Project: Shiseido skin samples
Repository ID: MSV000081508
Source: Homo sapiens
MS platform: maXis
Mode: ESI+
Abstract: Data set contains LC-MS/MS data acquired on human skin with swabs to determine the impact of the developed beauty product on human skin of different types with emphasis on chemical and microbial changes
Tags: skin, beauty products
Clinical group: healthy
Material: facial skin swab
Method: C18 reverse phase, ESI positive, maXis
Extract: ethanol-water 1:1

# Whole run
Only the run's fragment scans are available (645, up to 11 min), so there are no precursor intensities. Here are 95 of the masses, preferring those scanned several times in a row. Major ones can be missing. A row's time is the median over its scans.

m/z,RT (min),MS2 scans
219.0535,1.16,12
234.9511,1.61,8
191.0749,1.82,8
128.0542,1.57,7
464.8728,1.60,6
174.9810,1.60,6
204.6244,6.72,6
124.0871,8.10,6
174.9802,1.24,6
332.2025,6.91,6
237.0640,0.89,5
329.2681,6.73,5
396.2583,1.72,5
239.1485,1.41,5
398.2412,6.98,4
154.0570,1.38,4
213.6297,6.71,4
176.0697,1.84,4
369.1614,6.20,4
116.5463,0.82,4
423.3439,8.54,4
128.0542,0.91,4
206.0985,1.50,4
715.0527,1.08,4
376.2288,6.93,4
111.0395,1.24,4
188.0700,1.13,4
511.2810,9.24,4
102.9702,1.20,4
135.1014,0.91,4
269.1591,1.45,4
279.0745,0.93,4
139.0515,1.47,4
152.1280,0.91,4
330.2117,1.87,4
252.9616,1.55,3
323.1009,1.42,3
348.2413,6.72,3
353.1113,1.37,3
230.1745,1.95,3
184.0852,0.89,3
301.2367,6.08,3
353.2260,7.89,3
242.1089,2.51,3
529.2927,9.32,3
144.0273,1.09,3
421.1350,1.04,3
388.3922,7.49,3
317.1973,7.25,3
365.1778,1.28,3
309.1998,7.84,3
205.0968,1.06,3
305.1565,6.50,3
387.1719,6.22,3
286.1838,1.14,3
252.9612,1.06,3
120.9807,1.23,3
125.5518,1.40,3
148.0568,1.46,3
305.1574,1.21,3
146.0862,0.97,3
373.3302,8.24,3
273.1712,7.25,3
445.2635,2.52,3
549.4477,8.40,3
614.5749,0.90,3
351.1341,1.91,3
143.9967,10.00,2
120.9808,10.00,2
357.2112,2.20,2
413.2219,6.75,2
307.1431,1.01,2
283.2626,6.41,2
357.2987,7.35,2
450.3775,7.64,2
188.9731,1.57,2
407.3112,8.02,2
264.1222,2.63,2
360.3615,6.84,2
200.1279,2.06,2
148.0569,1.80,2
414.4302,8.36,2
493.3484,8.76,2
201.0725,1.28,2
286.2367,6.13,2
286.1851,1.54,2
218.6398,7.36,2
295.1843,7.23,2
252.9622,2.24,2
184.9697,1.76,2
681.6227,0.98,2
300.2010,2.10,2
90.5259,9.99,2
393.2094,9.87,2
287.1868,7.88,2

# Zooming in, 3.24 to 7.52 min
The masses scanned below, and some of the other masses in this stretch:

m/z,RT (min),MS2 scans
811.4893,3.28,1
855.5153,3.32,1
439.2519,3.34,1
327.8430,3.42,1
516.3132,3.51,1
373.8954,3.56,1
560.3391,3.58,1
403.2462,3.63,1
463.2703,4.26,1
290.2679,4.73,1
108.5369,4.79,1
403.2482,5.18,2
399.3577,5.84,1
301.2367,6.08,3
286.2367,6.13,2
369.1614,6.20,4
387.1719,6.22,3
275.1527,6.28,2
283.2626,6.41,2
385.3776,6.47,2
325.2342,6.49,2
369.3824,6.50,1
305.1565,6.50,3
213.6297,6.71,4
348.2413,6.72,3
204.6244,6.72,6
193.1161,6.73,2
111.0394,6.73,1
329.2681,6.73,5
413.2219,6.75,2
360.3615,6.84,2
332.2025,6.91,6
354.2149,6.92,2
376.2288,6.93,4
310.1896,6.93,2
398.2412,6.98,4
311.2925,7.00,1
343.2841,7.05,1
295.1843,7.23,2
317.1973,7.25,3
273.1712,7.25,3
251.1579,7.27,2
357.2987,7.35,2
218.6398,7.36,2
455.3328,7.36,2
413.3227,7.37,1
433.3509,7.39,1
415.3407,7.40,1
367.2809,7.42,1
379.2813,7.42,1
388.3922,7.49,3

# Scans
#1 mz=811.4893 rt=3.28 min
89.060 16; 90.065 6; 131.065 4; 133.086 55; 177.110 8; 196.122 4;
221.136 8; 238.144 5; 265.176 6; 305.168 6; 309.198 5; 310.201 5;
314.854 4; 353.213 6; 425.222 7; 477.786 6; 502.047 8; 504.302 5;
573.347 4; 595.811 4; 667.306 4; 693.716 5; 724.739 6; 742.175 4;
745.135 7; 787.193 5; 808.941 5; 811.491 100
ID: Best ion formula, uncertain: C36H75O19+. (p = 0.56).
Candidates for C36H74O19 [M+H]+, with the chance of each: OCCOCCOCCOCCOCCOCCOCCOCCOCCOCCOCCOCCOCCOCCOCCOCCOCCOCCO: 0.38; not listed: 0.62
Peak assignments: 811.491 C36H75O19+ precursor; 573.347 C26H53O13+; 353.213 C23H29O3+; 221.136 C10H21O5+; 177.110 C8H17O4+; 133.086 C6H13O3+; 89.060 C4H9O2+

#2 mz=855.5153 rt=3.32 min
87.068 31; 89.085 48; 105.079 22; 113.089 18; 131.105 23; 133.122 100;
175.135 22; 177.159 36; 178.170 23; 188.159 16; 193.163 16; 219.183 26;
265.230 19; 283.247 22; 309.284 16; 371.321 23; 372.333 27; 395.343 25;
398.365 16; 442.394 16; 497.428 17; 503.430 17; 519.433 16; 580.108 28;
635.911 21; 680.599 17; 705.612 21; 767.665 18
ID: Best ion formula, uncertain: C38H79O20+. This scan alone may not settle the call.

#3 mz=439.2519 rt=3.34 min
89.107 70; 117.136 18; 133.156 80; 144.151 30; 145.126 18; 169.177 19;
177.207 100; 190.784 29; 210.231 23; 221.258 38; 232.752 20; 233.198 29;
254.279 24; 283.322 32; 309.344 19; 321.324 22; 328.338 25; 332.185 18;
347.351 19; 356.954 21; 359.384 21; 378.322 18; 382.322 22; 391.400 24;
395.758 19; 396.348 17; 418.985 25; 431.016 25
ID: Low-mass fragments fit 144.151 C7H18N3+, 89.107 C4H13N2+.

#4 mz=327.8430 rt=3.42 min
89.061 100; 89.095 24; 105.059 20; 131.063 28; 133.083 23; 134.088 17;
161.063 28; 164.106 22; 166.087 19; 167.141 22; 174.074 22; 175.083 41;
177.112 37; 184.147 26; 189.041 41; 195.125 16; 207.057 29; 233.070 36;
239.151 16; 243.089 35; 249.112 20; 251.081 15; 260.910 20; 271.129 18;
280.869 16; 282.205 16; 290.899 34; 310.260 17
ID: Low-mass fragments fit 89.095 C5H13O+, 89.061 C4H9O2+. Commonly read as 89.061 (polyethylene glycol unit), though other structures fit.

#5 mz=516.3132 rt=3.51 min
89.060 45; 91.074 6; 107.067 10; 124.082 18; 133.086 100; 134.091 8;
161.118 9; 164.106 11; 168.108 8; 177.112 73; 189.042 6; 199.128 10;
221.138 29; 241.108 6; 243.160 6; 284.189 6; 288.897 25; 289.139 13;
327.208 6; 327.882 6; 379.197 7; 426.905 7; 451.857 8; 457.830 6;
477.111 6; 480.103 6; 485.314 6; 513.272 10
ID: Low-mass fragments fit 91.074 C4H11O2+, 89.060 C4H9O2+. Commonly read as 89.060 (polyethylene glycol unit), though other structures fit.

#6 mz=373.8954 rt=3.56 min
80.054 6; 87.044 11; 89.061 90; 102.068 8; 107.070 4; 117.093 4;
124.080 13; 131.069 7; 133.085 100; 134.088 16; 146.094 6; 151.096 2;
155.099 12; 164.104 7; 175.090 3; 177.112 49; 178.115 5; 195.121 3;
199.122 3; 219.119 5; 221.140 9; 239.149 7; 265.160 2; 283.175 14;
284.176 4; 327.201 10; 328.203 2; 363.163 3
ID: Low-mass fragments fit 89.061 C4H9O2+, 87.044 C4H7O2+. Commonly read as 89.061 (polyethylene glycol unit), though other structures fit.

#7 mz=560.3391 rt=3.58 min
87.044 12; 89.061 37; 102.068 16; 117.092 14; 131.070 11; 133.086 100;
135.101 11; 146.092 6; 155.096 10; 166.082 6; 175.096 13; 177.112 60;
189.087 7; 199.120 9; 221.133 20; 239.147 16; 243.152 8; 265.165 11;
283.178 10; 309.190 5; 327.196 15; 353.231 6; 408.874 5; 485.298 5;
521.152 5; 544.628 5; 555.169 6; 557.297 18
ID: Low-mass fragments fit 135.101 C6H15O3+, 89.061 C4H9O2+, 87.044 C4H7O2+. Commonly read as 89.061 (polyethylene glycol unit), though other structures fit.

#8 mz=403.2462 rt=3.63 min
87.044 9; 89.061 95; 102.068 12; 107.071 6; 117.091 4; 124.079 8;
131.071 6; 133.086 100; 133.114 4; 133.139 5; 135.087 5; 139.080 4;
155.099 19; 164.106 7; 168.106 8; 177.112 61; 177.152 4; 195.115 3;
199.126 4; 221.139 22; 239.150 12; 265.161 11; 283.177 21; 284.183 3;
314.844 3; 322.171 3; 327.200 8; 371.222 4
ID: Low-mass fragments fit 89.061 C4H9O2+, 87.044 C4H7O2+. Commonly read as 89.061 (polyethylene glycol unit), though other structures fit.

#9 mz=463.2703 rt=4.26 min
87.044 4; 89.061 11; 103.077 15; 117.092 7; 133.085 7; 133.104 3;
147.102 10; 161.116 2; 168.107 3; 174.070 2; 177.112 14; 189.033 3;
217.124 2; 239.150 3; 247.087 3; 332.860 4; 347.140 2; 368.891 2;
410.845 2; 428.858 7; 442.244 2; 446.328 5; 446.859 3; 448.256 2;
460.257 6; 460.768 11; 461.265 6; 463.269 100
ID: Low-mass fragments fit 89.061 C4H9O2+, 87.044 C4H7O2+. Commonly read as 89.061 (polyethylene glycol unit), though other structures fit.

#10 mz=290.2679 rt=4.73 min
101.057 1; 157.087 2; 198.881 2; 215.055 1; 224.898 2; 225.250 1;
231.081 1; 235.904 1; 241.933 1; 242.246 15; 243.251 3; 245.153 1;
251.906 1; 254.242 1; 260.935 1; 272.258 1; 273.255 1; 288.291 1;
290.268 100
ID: Composition C16H36NO3+; not identified further. This scan alone may not settle the call. (p = 0.93).
Peak assignments: 290.268 C16H36NO3+ precursor; 272.258 C16H34NO2+ loss of H2O; 242.246 C15H32NO+ loss of CH4O2

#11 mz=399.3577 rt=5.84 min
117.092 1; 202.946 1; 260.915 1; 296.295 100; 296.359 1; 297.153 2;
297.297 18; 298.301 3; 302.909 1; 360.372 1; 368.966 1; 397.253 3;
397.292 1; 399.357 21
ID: [M+H]+ of C23H46N2O3; probably pendecamaine, CCCCCCCCCCCCCCCC(=O)NCCC[N+](C)(C)CC(=O)[O-] or a near isomer. (p = 0.80). Likely class: Carboxylic acids and derivatives.
Peak assignments: 399.357 C23H47N2O3+ precursor; 296.295 C19H38NO+ loss of C4H9NO2

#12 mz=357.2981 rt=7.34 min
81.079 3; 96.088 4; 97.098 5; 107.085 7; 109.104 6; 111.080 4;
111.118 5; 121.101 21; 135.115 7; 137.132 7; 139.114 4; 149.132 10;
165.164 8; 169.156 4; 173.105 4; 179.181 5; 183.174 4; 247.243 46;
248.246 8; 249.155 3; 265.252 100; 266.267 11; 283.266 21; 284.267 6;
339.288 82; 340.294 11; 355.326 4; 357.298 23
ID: C21H40O4, [M+H]+: MG 18:1 or an isomer (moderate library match). Class: monoacylglycerol.
Peak assignments: 357.298 C21H41O4+ precursor; 339.288 C21H39O3+ loss of H2O; 283.266 C18H35O2+ loss of C3H6O2; 265.252 C18H33O+ loss of C3H8O3; 247.243 C18H31+; 149.132 C11H17+; 135.115 C10H15+; 121.101 C9H13+

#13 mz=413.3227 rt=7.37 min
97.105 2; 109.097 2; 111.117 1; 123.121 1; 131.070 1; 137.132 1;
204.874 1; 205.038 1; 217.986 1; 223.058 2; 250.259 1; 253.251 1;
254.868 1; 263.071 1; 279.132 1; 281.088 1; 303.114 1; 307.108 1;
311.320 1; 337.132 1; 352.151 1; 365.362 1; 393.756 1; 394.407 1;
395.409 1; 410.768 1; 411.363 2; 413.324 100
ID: Composition C22H46NaO5+; not identified further. This ion alone may not settle the call.

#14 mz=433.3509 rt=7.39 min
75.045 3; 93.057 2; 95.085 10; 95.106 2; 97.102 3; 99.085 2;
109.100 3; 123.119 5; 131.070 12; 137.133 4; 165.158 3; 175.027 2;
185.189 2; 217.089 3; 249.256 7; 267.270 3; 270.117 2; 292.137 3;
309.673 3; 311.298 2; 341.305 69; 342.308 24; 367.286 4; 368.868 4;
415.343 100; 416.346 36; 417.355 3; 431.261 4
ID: Tentatively 3-(2,3-Dihydroxypropoxy)-2-hydroxypropyl stearate, CCCCCCCCCCCCCCCCCC(=O)OCC(O)COCC(O)CO or a related isomer (C24H48O6, [M+H]+). (p = 0.52). Likely class: Glycerolipids.
Candidates for C24H48O6 [M+H]+, with the chance of each: 3-(2,3-Dihydroxypropoxy)-2-hydroxypropyl stearate, CCCCCCCCCCCCCCCCCC(=O)OCC(O)COCC(O)CO: 0.34; CC(C)CCCCCCCCCCCCCCC(=O)OCC(O)COCC(O)CO: 0.11; [2-(2,3-dihydroxypropoxy)-3-hydroxypropyl] octadecanoate, CCCCCCCCCCCCCCCCCC(=O)OCC(CO)OCC(O)CO: 0.03; not listed: 0.52
Peak assignments: 415.343 C24H47O5+ loss of H2O; 367.286 C22H39O4+; 341.305 C21H41O3+ loss of C3H8O3; 131.070 C6H11O3+; 95.085 C7H11+

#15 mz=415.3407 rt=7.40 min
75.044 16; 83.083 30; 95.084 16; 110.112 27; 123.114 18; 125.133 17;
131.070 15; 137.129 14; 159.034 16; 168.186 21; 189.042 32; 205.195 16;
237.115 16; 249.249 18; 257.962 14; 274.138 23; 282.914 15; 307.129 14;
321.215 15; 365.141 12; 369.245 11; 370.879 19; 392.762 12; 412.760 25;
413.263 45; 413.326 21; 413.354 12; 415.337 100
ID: Composition C24H47O5+; not identified further. This ion alone may not settle the call. Much of the strong signal is not assigned to this ion.

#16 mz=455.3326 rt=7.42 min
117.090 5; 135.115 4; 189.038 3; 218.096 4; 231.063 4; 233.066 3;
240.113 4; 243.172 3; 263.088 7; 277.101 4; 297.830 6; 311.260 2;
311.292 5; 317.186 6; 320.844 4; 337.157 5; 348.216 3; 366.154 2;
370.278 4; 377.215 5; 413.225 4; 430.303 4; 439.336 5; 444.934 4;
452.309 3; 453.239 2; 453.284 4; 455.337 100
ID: Appears at about the same time as scan 14, and together they fit one molecule, C24H48O6, as [M+H]+ there and [M+Na]+ here. That would make the ion C24H48NaO6+.

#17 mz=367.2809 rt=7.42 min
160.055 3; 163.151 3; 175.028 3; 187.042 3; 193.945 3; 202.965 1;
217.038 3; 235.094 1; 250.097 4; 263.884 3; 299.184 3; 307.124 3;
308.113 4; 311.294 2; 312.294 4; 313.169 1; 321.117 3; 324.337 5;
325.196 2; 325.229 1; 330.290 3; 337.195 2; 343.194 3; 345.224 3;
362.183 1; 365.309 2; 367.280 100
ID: Best ion formula, uncertain: C20H40NaO4+. This ion alone may not settle the call.

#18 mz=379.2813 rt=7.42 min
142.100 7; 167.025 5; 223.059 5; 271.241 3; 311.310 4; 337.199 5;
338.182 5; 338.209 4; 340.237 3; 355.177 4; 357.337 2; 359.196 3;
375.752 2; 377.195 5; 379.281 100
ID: Elutes with scan 12, and the two masses fit one molecule, C21H40O4, as [M+H]+ there and [M+Na]+ here. So this ion is probably C21H40NaO4+.

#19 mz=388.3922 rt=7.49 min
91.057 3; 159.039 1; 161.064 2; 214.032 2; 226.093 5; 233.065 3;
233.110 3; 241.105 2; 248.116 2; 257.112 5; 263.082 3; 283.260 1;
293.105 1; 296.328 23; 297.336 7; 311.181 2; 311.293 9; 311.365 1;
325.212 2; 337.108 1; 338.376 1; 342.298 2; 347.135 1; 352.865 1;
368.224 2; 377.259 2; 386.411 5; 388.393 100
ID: Tentatively N-Benzyldimethylstearyl ammonium, CCCCCCCCCCCCCCCCCC[N+](C)(C)Cc1ccccc1 or a related isomer (C27H50N, [M]+).

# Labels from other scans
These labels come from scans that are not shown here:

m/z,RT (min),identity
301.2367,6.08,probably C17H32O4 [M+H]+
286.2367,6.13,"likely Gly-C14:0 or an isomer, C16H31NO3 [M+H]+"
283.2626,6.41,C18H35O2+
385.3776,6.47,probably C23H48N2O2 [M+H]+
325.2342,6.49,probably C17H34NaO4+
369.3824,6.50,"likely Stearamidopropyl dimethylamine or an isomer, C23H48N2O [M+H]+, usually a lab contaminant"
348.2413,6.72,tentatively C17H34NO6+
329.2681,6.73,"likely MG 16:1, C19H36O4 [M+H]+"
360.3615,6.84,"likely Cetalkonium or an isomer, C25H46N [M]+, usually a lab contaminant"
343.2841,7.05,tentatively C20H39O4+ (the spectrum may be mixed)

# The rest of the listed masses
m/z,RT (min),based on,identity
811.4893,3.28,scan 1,tentatively C36H75O19+
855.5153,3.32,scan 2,tentatively C38H79O20+
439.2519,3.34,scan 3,unknown
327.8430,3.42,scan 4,unknown
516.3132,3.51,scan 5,unknown
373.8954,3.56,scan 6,unknown
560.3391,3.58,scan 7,unknown
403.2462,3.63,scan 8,unknown
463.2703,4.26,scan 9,unknown
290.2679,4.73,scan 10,probably C16H36NO3+
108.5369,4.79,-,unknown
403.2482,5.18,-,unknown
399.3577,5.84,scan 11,"likely pendecamaine or an isomer, C23H46N2O3 [M+H]+, usually a lab contaminant"
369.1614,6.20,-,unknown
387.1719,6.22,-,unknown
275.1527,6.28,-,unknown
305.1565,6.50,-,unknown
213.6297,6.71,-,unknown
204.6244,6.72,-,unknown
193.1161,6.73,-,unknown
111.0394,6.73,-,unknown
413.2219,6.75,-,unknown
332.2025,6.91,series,"probably an ethoxylated polymer, in a series 44.026 Da apart in neutral mass"
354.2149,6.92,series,"probably an ethoxylated polymer, in a series 44.026 Da apart in neutral mass"
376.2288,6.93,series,"probably an ethoxylated polymer, in a series 44.026 Da apart in neutral mass"
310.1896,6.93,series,"probably an ethoxylated polymer, in a series 44.026 Da apart in neutral mass"
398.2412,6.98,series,"probably an ethoxylated polymer, in a series 44.026 Da apart in neutral mass"
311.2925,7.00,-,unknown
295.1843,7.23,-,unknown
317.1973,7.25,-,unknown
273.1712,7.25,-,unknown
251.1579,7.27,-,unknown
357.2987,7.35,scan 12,"tentatively MG 18:1 or an isomer, C21H40O4 [M+H]+"
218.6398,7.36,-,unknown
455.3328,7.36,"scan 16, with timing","probably [M+Na]+ of the molecule that gives 433.3509 (C24H48O6), usually a lab contaminant"
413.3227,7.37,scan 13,probably C22H46NaO5+
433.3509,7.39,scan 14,"tentatively 3-(2,3-Dihydroxypropoxy)-2-hydroxypropyl stearate or an isomer, C24H48O6 [M+H]+, usually a lab contaminant"
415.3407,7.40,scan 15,probably C24H47O5+ (the spectrum may be mixed)
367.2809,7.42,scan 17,tentatively C20H40NaO4+
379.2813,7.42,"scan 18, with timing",probably [M+Na]+ of the molecule that gives 357.2987 (tentatively MG 18:1 or an isomer)
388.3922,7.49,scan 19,"tentatively N-Benzyldimethylstearyl ammonium or an isomer, C27H50N [M]+, usually a lab contaminant"

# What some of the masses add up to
- At 7.35 min, 2 masses probably come from one molecule, tentatively MG 18:1 or an isomer (C21H40O4): 357.2987 [M+H]+ and 379.2813 [M+Na]+.
- At 7.39 min, 2 masses probably come from one molecule, tentatively 3-(2,3-Dihydroxypropoxy)-2-hydroxypropyl stearate or an isomer (C24H48O6), usually a lab contaminant: 433.3509 [M+H]+ and 455.3328 [M+Na]+.